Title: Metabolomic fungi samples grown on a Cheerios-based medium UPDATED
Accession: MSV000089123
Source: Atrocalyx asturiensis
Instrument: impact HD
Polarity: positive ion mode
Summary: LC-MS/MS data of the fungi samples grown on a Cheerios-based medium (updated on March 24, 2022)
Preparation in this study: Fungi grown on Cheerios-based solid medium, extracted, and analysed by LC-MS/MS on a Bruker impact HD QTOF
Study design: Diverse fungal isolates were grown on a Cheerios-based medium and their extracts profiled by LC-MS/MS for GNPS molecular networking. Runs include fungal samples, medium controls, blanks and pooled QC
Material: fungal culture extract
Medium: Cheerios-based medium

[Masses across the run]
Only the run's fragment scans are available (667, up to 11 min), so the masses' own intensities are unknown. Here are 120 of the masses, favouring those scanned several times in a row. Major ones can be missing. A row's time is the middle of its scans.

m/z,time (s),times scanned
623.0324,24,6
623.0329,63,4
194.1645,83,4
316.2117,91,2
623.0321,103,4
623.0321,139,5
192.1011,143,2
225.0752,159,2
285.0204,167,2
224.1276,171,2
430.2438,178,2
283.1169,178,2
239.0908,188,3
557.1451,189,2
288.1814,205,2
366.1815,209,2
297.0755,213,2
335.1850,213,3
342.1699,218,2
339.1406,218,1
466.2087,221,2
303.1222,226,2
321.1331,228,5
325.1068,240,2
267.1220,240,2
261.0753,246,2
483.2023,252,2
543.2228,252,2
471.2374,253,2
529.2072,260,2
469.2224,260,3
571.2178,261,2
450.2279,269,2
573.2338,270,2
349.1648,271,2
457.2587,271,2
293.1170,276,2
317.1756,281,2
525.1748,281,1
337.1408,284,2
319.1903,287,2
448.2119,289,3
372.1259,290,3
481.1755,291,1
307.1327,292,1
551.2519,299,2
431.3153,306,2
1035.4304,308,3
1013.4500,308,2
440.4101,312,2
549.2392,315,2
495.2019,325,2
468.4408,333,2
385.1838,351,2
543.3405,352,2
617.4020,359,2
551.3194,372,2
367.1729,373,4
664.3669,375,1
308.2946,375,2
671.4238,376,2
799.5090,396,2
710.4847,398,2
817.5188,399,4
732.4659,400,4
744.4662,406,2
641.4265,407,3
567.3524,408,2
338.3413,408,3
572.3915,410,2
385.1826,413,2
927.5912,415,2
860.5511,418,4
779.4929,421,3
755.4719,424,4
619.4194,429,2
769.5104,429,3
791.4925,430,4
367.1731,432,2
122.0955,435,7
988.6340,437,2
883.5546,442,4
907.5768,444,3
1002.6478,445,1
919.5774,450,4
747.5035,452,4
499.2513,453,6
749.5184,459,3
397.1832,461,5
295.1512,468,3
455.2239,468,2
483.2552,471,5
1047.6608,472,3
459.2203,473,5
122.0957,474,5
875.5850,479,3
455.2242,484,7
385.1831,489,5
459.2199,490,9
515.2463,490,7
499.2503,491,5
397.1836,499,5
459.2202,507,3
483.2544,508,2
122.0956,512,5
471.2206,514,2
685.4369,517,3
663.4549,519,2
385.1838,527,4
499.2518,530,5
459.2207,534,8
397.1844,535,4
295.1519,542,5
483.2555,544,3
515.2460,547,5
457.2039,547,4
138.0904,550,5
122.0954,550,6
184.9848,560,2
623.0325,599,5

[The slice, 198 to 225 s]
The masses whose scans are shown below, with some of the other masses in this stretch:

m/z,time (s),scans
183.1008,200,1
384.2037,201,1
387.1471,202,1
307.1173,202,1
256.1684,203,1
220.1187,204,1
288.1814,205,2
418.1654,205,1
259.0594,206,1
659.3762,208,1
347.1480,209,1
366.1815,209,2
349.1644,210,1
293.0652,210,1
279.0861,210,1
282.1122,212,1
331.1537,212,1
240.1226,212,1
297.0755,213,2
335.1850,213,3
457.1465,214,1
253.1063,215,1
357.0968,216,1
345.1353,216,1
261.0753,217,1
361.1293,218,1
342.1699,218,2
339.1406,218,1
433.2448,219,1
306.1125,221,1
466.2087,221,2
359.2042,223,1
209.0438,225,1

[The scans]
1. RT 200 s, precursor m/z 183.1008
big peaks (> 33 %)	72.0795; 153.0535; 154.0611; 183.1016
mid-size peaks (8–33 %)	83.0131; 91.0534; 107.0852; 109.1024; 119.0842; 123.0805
Likely formula C10H14O3 ([M+H]+, ion C10H15O3+). Confidence 0.94. Class: Pyrans.
Peak formulas, by exact mass:
  183.1016: precursor
  154.0611: C8H10O3+•
  153.0535: C8H9O3+ (loss of C2H6)
  123.0805: C8H11O+ (loss of C2H4O2)
  119.0842: C9H11+ (loss of CH2O2 + H2O)
  107.0852: C8H11+ (loss of C2H4O3)
  91.0534: C7H7+ (loss of C3H8O3)
  83.0131: C4H3O2+

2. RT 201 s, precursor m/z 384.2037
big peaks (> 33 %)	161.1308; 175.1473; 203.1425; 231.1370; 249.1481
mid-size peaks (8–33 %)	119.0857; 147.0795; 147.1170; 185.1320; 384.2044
Low-mass fragments fit 147.1170 C11H15+, 119.0857 C9H11+.

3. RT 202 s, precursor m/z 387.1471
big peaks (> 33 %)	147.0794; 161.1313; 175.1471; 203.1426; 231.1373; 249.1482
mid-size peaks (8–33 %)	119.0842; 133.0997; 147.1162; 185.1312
Likely formula C18H26O7S ([M+H]+, ion C18H27O7S+). Confidence 0.92.
Peak formulas, by exact mass:
  249.1482: C15H21O3+
  231.1373: C15H19O2+
  203.1426: C14H19O+
  185.1312: C14H17+
  175.1471: C13H19+
  161.1313: C12H17+
  147.1162: C11H15+
  147.0794: C10H11O+
  133.0997: C10H13+
  119.0842: C9H11+

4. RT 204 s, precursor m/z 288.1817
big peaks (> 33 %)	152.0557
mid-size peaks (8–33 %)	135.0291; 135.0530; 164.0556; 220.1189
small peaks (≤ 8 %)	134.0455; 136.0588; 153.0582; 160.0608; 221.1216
Neutral losses: C5H8 to 220.1189.

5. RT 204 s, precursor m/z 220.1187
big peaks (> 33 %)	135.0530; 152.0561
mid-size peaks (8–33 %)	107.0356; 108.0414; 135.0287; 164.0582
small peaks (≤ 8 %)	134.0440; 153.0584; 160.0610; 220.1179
Likely formula C10H13N5O ([M+H]+, ion C10H14N5O+). Confidence 0.79. Class: Imidazopyrimidines.
Peak formulas, by exact mass:
  220.1179: precursor
  160.0610: C7H6N5+ (loss of C3H8O)
  152.0561: C5H6N5O+ (loss of C5H8)
  135.0530: C5H5N5+•
  135.0287: C5H3N4O+ (loss of C5H11N)
  134.0440: C5H4N5+ (loss of C5H10O)
  108.0414: C4H4N4+•

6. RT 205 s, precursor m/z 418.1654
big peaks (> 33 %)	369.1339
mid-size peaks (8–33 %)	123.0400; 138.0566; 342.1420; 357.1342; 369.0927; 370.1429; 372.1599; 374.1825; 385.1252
Best ion formula, uncertain: C25H24NO5+. Confidence 0.53.
Peak formulas, by exact mass:
  372.1599: C24H22NO3+ (loss of CH2O2)
  370.1429: C24H20NO3+ (loss of CH4O2)
  369.1339: C24H19NO3+•
  357.1342: C23H19NO3+•

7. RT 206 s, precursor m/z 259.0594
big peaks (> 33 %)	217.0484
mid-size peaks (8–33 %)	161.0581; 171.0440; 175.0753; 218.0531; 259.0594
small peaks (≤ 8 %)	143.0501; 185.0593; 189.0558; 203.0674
Likely formula C14H10O5 ([M+H]+, ion C14H11O5+). Confidence 0.97.
Peak formulas, by exact mass:
  259.0594: precursor
  217.0484: C12H9O4+ (loss of C2H2O)
  203.0674: C12H11O3+ (loss of C2O2)
  185.0593: C12H9O2+ (loss of C2H2O3)
  175.0753: C11H11O2+ (loss of C3O3)
  171.0440: C11H7O2+ (loss of C3H4O3)
  161.0581: C10H9O2+ (loss of C4H2O3)

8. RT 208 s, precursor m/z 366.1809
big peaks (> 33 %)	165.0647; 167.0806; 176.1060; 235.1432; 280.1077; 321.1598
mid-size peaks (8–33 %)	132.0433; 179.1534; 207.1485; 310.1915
C21H23N3O3, seen as [M+H]+. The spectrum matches Brevianamide A, CC1(C)C2CC34CCCN3C(=O)C2(CC12Nc1ccccc1C2=O)NC4=O (MSI level 2). Class: Organoheterocyclic compounds / Azaspirodecane derivatives.
Peak formulas, by exact mass:
  321.1598: C20H21N2O2+ (loss of CH3NO)
  310.1915: C19H24N3O+ (loss of C2O2)
  235.1432: C13H19N2O2+
  207.1485: C12H19N2O+
  179.1534: C11H19N2+
  176.1060: C11H14NO+
  167.0806: C8H11N2O2+
  165.0647: C8H9N2O2+
  132.0433: C8H6NO+

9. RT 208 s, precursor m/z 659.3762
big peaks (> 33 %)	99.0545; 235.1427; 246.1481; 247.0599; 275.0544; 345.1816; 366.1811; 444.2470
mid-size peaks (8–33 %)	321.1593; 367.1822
Low-mass fragments fit 99.0545 C4H7N2O+. Formula candidates: C33H51N6O8+ 0.09.

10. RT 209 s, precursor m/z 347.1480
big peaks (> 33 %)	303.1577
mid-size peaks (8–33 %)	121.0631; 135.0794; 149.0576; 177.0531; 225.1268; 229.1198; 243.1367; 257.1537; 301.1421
Best ion formula, uncertain: C19H23O6+. Confidence 0.79.
Peak formulas, by exact mass:
  303.1577: C18H23O4+ (loss of CO2)
  301.1421: C18H21O4+ (loss of CH2O2)
  257.1537: C17H21O2+ (loss of C2H2O4)
  243.1367: C16H19O2+
  229.1198: C15H17O2+
  225.1268: C16H17O+
  177.0531: C10H9O3+
  149.0576: C9H9O2+
  135.0794: C9H11O+
  121.0631: C8H9O+

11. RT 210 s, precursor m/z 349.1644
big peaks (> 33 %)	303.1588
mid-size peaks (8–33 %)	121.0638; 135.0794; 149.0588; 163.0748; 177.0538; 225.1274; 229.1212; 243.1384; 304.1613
Likely formula C19H24O6 ([M+H]+, ion C19H25O6+). Confidence 0.88.
Peak formulas, by exact mass:
  303.1588: C18H23O4+ (loss of CH2O2)
  229.1212: C15H17O2+
  225.1274: C16H17O+
  177.0538: C10H9O3+
  163.0748: C10H11O2+
  149.0588: C9H9O2+
  135.0794: C9H11O+
  121.0638: C8H9O+

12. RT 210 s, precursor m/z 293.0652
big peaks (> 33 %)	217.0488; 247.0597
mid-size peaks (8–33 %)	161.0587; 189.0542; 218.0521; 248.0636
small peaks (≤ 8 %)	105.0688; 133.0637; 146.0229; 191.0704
Likely formula C14H12O7 ([M+H]+, ion C14H13O7+). Confidence 0.96.
Peak formulas, by exact mass:
  247.0597: C13H11O5+ (loss of CH2O2)
  217.0488: C12H9O4+ (loss of C2H4O3)
  189.0542: C11H9O3+
  161.0587: C10H9O2+
  133.0637: C9H9O+
  105.0688: C8H9+
Chance of each structure for C14H12O7 [M+H]+:
  Cc1c(CC(=O)O)c(=O)oc2cc(OCC(=O)O)ccc12 0.24
  COc1cc2oc(=O)c(CC(=O)O)c(C)c2c2c1OCO2 0.04
  not listed 0.72

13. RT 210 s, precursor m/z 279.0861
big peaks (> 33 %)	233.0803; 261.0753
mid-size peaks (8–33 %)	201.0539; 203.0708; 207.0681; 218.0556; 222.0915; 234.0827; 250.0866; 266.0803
Likely formula C14H14O6 ([M+H]+, ion C14H15O6+). Confidence 0.82.
Peak formulas, by exact mass:
  261.0753: C14H13O5+ (loss of H2O)
  233.0803: C13H13O4+ (loss of CH2O2)
  218.0556: C12H10O4+•
  201.0539: C12H9O3+ (loss of C2H6O3)

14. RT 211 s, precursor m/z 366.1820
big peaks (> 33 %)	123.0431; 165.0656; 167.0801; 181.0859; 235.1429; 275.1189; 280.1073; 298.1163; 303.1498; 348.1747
Neutral losses: C5H8 to 298.1163. Formula candidates: C21H24N3O3+ 0.64. The first would be C21H23N3O3 as [M+H]+. Under C21H24N3O3+: peaks explained: 298.1163 C16H16N3O3+, 280.1073 C16H14N3O2+, 235.1429 C13H19N2O2+, 181.0859 C10H13O3+, 167.0801 C8H11N2O2+, 165.0656 C8H9N2O2+.

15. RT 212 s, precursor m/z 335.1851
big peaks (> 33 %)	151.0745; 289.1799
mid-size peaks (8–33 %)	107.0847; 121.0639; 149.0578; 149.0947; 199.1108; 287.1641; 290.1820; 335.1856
Likely formula C19H26O5 ([M+H]+, ion C19H27O5+). Confidence 0.86.
Peak formulas, by exact mass:
  335.1856: precursor
  289.1799: C18H25O3+ (loss of CH2O2)
  287.1641: C18H23O3+ (loss of CH4O2)
  199.1108: C14H15O+
  151.0745: C9H11O2+
  149.0947: C10H13O+
  149.0578: C9H9O2+
  121.0639: C8H9O+
  107.0847: C8H11+

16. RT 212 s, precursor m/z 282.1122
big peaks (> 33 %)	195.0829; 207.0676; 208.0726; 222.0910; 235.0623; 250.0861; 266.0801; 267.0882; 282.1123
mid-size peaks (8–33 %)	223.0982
Likely formula C17H15NO3 ([M+H]+, ion C17H16NO3+). Confidence 0.99.
Peak formulas, by exact mass:
  282.1123: precursor
  267.0882: C16H13NO3+•
  266.0801: C16H12NO3+ (loss of CH4)
  250.0861: C16H12NO2+ (loss of CH4O)
  235.0623: C15H9NO2+•
  223.0982: C15H13NO+•
  222.0910: C15H12NO+ (loss of C2H4O2)
  207.0676: C14H9NO+•

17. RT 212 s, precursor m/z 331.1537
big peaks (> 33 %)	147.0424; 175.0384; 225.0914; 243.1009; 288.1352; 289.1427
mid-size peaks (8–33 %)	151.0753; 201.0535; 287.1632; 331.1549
Ion formula C19H23O5+; adduct and structure open. Confidence 0.99.
Peak formulas, by exact mass:
  331.1549: precursor
  289.1427: C17H21O4+ (loss of C2H2O)
  288.1352: C17H20O4+•
  287.1632: C18H23O3+ (loss of CO2)
  243.1009: C15H15O3+ (loss of C4H8O2)
  201.0535: C12H9O3+
  175.0384: C10H7O3+
  151.0753: C9H11O2+
  147.0424: C9H7O2+

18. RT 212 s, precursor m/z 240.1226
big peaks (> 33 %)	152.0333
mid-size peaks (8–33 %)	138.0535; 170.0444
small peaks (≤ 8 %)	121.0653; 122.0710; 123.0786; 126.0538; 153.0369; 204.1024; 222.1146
Likely formula C12H17NO4 ([M+H]+, ion C12H18NO4+). Confidence 0.97.
Peak formulas, by exact mass:
  170.0444: C7H8NO4+ (loss of C5H10)
  152.0333: C7H6NO3+ (loss of C5H12O)
  138.0535: C7H8NO2+
  126.0538: C6H8NO2+

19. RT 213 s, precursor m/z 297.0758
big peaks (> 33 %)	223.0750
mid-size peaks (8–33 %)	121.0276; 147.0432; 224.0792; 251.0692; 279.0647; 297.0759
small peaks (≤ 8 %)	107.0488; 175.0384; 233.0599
Level 2: C17H12O5 | [M+H]+ | O=C1OC(=Cc2ccc(O)cc2)C(=O)C1c1ccc(O)cc1.
Peak formulas, by exact mass:
  297.0759: precursor
  279.0647: C17H11O4+ (loss of H2O)
  251.0692: C16H11O3+ (loss of CH2O2)
  233.0599: C16H9O2+ (loss of CH2O2 + H2O)
  223.0750: C15H11O2+ (loss of C2H2O3)
  175.0384: C10H7O3+
  147.0432: C9H7O2+ coumaroyl acylium
  121.0276: C7H5O2+
  107.0488: C7H7O+

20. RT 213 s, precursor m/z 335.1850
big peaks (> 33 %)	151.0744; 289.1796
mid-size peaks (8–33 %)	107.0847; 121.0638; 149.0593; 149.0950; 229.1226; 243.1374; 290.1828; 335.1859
Ion formula C19H27O5+; adduct and structure open. Confidence 0.99.
Peak formulas, by exact mass:
  335.1859: precursor
  289.1796: C18H25O3+ (loss of CH2O2)
  243.1374: C16H19O2+ (loss of C3H8O3)
  229.1226: C15H17O2+
  151.0744: C9H11O2+
  149.0950: C10H13O+
  149.0593: C9H9O2+
  121.0638: C8H9O+
  107.0847: C8H11+

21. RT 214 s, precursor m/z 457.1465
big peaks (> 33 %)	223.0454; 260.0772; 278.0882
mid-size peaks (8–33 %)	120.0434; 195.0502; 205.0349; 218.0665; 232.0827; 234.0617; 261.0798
Likely formula C20H20N6O7 ([M+H]+, ion C20H21N6O7+). Confidence 0.99. Class: Pteridines and derivatives.
Peak formulas, by exact mass:
  260.0772: C11H10N5O3+
  234.0617: C9H8N5O3+
  223.0454: C8H7N4O4+
  218.0665: C9H8N5O2+
  205.0349: C8H5N4O3+
  120.0434: C7H6NO+
Chance of each structure for C20H20N6O7 [M+H]+:
  Terrelumamide A, COC(=O)c1ccccc1NC(=O)C(NC(=O)c1cnc2c(n1)c(O)nc(=O)n2C)C(C)O 0.45
  Isoterrelumamide A, COC(=O)c1ccccc1NC(=O)C(NC(=O)c1cnc2nc(O)n(C)c(=O)c2n1)C(C)O 0.15
  not listed 0.40

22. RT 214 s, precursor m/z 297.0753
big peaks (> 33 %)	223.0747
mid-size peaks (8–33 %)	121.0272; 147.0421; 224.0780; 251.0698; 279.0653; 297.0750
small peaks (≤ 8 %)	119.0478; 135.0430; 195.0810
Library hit: c1cc(O)ccc1C1C(=O)OC(=Cc2ccc(O)cc2)C1=O; C17H12O5; [M+H]+.
Peak formulas, by exact mass:
  297.0750: precursor
  279.0653: C17H11O4+ (loss of H2O)
  251.0698: C16H11O3+ (loss of CH2O2)
  223.0747: C15H11O2+ (loss of C2H2O3)
  147.0421: C9H7O2+ coumaroyl acylium
  135.0430: C8H7O2+
  121.0272: C7H5O2+
  119.0478: C8H7O+

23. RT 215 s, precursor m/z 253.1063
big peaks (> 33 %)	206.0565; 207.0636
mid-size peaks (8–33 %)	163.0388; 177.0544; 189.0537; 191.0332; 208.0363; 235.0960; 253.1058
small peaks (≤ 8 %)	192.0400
Likely formula C13H16O5 ([M+H]+, ion C13H17O5+). Confidence 0.81.
Peak formulas, by exact mass:
  253.1058: precursor
  235.0960: C13H15O4+ (loss of H2O)
  207.0636: C11H11O4+ (loss of C2H6O)
  206.0565: C11H10O4+•
  191.0332: C10H7O4+
  189.0537: C11H9O3+
  177.0544: C10H9O3+ (loss of C3H8O2)
  163.0388: C9H7O3+ (loss of C4H10O2)

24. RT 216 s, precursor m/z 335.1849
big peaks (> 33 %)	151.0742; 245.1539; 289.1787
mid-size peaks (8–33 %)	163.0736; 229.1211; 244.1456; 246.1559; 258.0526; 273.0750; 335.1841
Ion formula C19H27O5+; adduct and structure open. Confidence 0.95.
Peak formulas, by exact mass:
  335.1841: precursor
  289.1787: C18H25O3+ (loss of CH2O2)
  245.1539: C16H21O2+ (loss of C3H6O3)
  244.1456: C16H20O2+•
  229.1211: C15H17O2+
  163.0736: C10H11O2+
  151.0742: C9H11O2+

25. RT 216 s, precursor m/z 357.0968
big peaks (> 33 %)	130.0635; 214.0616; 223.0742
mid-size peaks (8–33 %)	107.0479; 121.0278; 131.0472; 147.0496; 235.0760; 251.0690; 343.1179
Ion formula C19H17O7+; adduct and structure open.

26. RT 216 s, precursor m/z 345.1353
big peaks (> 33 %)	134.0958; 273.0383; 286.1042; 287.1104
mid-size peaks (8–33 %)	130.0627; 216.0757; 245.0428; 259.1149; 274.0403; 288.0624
Tentatively Glyantrypine, O=C1NCc2nc3ccccc3c(=O)n2C1Cc1c[nH]c2ccccc12 or a related isomer (C20H16N4O2, [M+H]+).

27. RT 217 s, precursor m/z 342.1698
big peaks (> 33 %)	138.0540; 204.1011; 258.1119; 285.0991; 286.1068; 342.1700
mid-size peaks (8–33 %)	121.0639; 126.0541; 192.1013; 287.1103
Ion formula C20H24NO4+; adduct and structure open. Confidence 1.00.
Peak formulas, by exact mass:
  342.1700: precursor
  286.1068: C16H16NO4+ (loss of C4H8)
  285.0991: C16H15NO4+•
  258.1119: C15H16NO3+ (loss of C5H8O)
  204.1011: C12H14NO2+
  192.1013: C11H14NO2+
  138.0540: C7H8NO2+
  126.0541: C6H8NO2+
  121.0639: C8H9O+

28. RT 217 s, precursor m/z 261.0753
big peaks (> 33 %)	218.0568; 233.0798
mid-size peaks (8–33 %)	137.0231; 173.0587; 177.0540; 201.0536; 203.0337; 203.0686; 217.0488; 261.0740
Ion formula C14H13O5+; adduct and structure open. Confidence 0.99.
Peak formulas, by exact mass:
  261.0740: precursor
  233.0798: C13H13O4+ (loss of CO)
  218.0568: C12H10O4+•
  217.0488: C12H9O4+ (loss of C2H4O)
  203.0686: C12H11O3+ (loss of C2H2O2)
  203.0337: C11H7O4+ (loss of C3H6O)
  201.0536: C12H9O3+ (loss of C2H4O2)
  177.0540: C10H9O3+ (loss of C4H4O2)
  173.0587: C11H9O2+ (loss of C3H4O3)
  137.0231: C7H5O3+

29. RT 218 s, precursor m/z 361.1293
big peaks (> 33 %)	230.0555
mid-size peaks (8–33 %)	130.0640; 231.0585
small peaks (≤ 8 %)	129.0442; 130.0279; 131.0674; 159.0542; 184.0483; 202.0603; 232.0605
Likely formula C20H16N4O3 ([M+H]+, ion C20H17N4O3+). Confidence 0.96.
Peak formulas, by exact mass:
  230.0555: C11H8N3O3+
  159.0542: C9H7N2O+
  130.0640: C9H8N+
Chance of each structure for C20H16N4O3 [M+H]+:
  3-Hydroxyglyantrypine, O=C1NC(O)c2nc3ccccc3c(=O)n2C1Cc1c[nH]c2ccccc12 0.49
  Versiquinazoline I, O=c1c2cccc(O)c2nc2n1C(Cc1c[nH]c3ccccc13)C(O)=NC2 0.07
  not listed 0.44

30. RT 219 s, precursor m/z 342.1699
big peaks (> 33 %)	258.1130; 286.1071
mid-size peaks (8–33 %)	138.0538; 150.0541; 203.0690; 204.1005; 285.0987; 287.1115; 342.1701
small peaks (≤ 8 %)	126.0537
Ion formula C20H24NO4+; adduct and structure open. Confidence 1.00.
Peak formulas, by exact mass:
  342.1701: precursor
  286.1071: C16H16NO4+ (loss of C4H8)
  285.0987: C16H15NO4+•
  204.1005: C12H14NO2+
  203.0690: C12H11O3+
  150.0541: C8H8NO2+
  138.0538: C7H8NO2+
  126.0537: C6H8NO2+

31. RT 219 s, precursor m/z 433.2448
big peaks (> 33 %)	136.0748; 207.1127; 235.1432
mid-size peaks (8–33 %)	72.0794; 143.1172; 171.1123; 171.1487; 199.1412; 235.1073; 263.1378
Likely formula C22H32N4O5 ([M+H]+, ion C22H33N4O5+). Confidence 0.95. Class: Carboxylic acids and derivatives.
Peak formulas, by exact mass:
  263.1378: C14H19N2O3+
  235.1432: C13H19N2O2+
  235.1073: C12H15N2O3+
  207.1127: C11H15N2O2+
  171.1487: C9H19N2O+
  171.1123: C8H15N2O2+
  143.1172: C7H15N2O+
  136.0748: C8H10NO+
  72.0794: C4H10N+
Chance of each structure for C22H32N4O5 [M+H]+:
  CC1NC(=O)C(Cc2ccc(O)cc2)NC(=O)C(C(C)C)NC(=O)C(C(C)C)NC1=O (in silico) 0.09
  CC1NC(=O)C(C(C)C)NC(=O)C(C(C)C)NC(=O)C(Cc2ccc(O)cc2)NC1=O (in silico) 0.08
  not listed 0.83

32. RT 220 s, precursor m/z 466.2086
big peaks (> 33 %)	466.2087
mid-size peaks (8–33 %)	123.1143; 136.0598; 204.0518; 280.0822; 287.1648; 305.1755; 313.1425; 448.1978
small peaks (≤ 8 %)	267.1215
No annotation.

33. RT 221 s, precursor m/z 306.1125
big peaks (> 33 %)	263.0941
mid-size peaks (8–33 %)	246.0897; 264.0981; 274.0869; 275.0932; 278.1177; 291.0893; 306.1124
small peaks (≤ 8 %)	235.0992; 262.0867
Ion formula C19H16NO3+; adduct and structure open. Confidence 0.99.
Peak formulas, by exact mass:
  306.1124: precursor
  291.0893: C18H13NO3+•
  278.1177: C18H16NO2+ (loss of CO)
  275.0932: C18H13NO2+•
  263.0941: C17H13NO2+•
  246.0897: C17H12NO+ (loss of C2H4O2)

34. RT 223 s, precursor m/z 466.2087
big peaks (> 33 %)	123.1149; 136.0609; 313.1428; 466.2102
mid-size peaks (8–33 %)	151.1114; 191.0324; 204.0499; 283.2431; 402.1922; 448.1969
Neutral losses: H2O to 448.1969, CH2O2 + H2O to 402.1922. Low-mass fragments fit 151.1114 C10H15O+.

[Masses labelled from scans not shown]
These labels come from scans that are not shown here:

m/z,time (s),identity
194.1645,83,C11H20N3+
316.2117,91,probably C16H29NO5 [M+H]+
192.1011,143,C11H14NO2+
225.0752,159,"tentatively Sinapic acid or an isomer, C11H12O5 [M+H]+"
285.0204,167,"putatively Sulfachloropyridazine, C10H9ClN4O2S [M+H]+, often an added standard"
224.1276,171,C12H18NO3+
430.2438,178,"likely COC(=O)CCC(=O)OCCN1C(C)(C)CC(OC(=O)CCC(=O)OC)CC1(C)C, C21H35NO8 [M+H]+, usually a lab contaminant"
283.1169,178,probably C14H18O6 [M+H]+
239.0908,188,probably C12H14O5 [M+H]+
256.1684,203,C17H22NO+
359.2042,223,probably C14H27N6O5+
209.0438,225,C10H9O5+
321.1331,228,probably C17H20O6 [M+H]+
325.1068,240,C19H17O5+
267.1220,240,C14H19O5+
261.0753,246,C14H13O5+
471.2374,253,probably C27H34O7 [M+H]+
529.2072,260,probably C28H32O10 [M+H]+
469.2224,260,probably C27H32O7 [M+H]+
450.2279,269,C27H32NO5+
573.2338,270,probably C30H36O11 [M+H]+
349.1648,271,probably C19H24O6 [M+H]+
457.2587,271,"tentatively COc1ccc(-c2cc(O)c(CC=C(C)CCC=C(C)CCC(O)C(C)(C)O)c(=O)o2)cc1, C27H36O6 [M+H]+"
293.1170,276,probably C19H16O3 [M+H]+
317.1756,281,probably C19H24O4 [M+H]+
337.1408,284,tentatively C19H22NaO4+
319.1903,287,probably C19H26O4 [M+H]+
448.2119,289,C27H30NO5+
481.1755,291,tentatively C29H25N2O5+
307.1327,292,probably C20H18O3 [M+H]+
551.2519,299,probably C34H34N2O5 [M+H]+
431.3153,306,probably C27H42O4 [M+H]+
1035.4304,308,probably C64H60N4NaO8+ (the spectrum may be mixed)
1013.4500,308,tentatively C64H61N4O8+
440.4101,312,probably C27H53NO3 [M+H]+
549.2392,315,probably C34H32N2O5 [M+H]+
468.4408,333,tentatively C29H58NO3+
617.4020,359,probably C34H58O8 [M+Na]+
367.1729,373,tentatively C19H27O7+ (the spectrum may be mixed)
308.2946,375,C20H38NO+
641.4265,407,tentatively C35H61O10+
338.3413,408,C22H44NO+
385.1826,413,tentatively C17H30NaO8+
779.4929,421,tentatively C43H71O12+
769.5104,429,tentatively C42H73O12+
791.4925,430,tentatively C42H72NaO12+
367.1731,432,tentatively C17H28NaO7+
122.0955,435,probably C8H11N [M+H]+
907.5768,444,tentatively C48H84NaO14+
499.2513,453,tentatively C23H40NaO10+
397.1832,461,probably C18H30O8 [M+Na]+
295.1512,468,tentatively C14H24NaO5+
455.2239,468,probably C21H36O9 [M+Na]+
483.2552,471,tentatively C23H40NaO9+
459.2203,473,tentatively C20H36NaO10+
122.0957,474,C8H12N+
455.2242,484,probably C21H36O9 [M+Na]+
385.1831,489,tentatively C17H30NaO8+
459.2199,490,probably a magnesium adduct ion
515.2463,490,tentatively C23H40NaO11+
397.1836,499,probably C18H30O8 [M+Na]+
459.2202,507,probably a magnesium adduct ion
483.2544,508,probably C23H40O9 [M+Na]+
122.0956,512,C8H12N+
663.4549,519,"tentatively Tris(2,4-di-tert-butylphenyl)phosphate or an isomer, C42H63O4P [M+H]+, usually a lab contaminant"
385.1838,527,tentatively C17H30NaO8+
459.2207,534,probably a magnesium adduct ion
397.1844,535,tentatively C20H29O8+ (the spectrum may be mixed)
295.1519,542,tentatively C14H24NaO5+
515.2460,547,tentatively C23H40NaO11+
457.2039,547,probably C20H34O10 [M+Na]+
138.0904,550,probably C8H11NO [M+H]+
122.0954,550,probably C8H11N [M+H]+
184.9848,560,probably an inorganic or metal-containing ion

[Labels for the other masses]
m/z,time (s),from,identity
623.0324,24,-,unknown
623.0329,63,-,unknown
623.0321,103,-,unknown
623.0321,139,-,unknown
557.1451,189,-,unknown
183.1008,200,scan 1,probably C10H14O3 [M+H]+
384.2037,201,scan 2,unknown
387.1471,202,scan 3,probably C18H26O7S [M+H]+
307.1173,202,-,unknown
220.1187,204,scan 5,probably C10H13N5O [M+H]+
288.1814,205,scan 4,unknown
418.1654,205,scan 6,tentatively C25H24NO5+
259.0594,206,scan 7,probably C14H10O5 [M+H]+
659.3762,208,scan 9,unknown
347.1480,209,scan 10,tentatively C19H23O6+
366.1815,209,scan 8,"putatively Brevianamide A, C21H23N3O3 [M+H]+"
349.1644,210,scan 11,probably C19H24O6 [M+H]+
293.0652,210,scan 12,probably C14H12O7 [M+H]+
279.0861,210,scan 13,probably C14H14O6 [M+H]+
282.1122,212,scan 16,probably C17H15NO3 [M+H]+
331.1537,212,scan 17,C19H23O5+
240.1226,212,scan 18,probably C12H17NO4 [M+H]+
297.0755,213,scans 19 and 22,"putatively O=C1OC(=Cc2ccc(O)cc2)C(=O)C1c1ccc(O)cc1, C17H12O5 [M+H]+"
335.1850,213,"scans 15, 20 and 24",probably C19H26O5 [M+H]+
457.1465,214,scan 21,probably C20H20N6O7 [M+H]+
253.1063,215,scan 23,probably C13H16O5 [M+H]+
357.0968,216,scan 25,probably C19H17O7+
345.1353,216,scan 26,"tentatively Glyantrypine or an isomer, C20H16N4O2 [M+H]+"
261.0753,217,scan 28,C14H13O5+
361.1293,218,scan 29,probably C20H16N4O3 [M+H]+
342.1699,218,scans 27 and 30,C20H24NO4+
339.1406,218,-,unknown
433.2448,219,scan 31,probably C22H32N4O5 [M+H]+
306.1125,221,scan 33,C19H16NO3+
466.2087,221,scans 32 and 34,unknown
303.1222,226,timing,probably [M+H-H2O]+ of the molecule that gives 321.1331 (C17H20O6)
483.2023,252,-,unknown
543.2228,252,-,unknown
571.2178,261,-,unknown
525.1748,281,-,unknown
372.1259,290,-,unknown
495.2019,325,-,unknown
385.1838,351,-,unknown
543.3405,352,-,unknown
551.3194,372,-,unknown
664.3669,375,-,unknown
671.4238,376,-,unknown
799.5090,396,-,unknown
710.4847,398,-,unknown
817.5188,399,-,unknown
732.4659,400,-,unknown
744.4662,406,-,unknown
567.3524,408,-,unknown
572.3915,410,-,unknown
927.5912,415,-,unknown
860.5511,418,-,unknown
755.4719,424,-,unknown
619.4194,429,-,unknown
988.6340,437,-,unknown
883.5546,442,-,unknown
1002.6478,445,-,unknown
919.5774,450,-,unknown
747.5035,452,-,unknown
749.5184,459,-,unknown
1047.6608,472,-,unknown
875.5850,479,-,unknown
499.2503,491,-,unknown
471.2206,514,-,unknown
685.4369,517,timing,"probably [M+Na]+ of the molecule that gives 663.4549 (tentatively Tris(2,4-di-tert-butylphenyl)phosphate or an isomer), usually a lab contaminant"
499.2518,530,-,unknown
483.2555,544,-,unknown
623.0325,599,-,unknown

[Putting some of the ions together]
- At 228 s, 2 masses probably come from one molecule, C17H20O6: 321.1331 [M+H]+ and 303.1222 [M+H-H2O]+.
- At 519 s, 2 masses probably come from one molecule, tentatively Tris(2,4-di-tert-butylphenyl)phosphate or an isomer (C42H63O4P), usually a lab contaminant: 663.4549 [M+H]+ and 685.4369 [M+Na]+.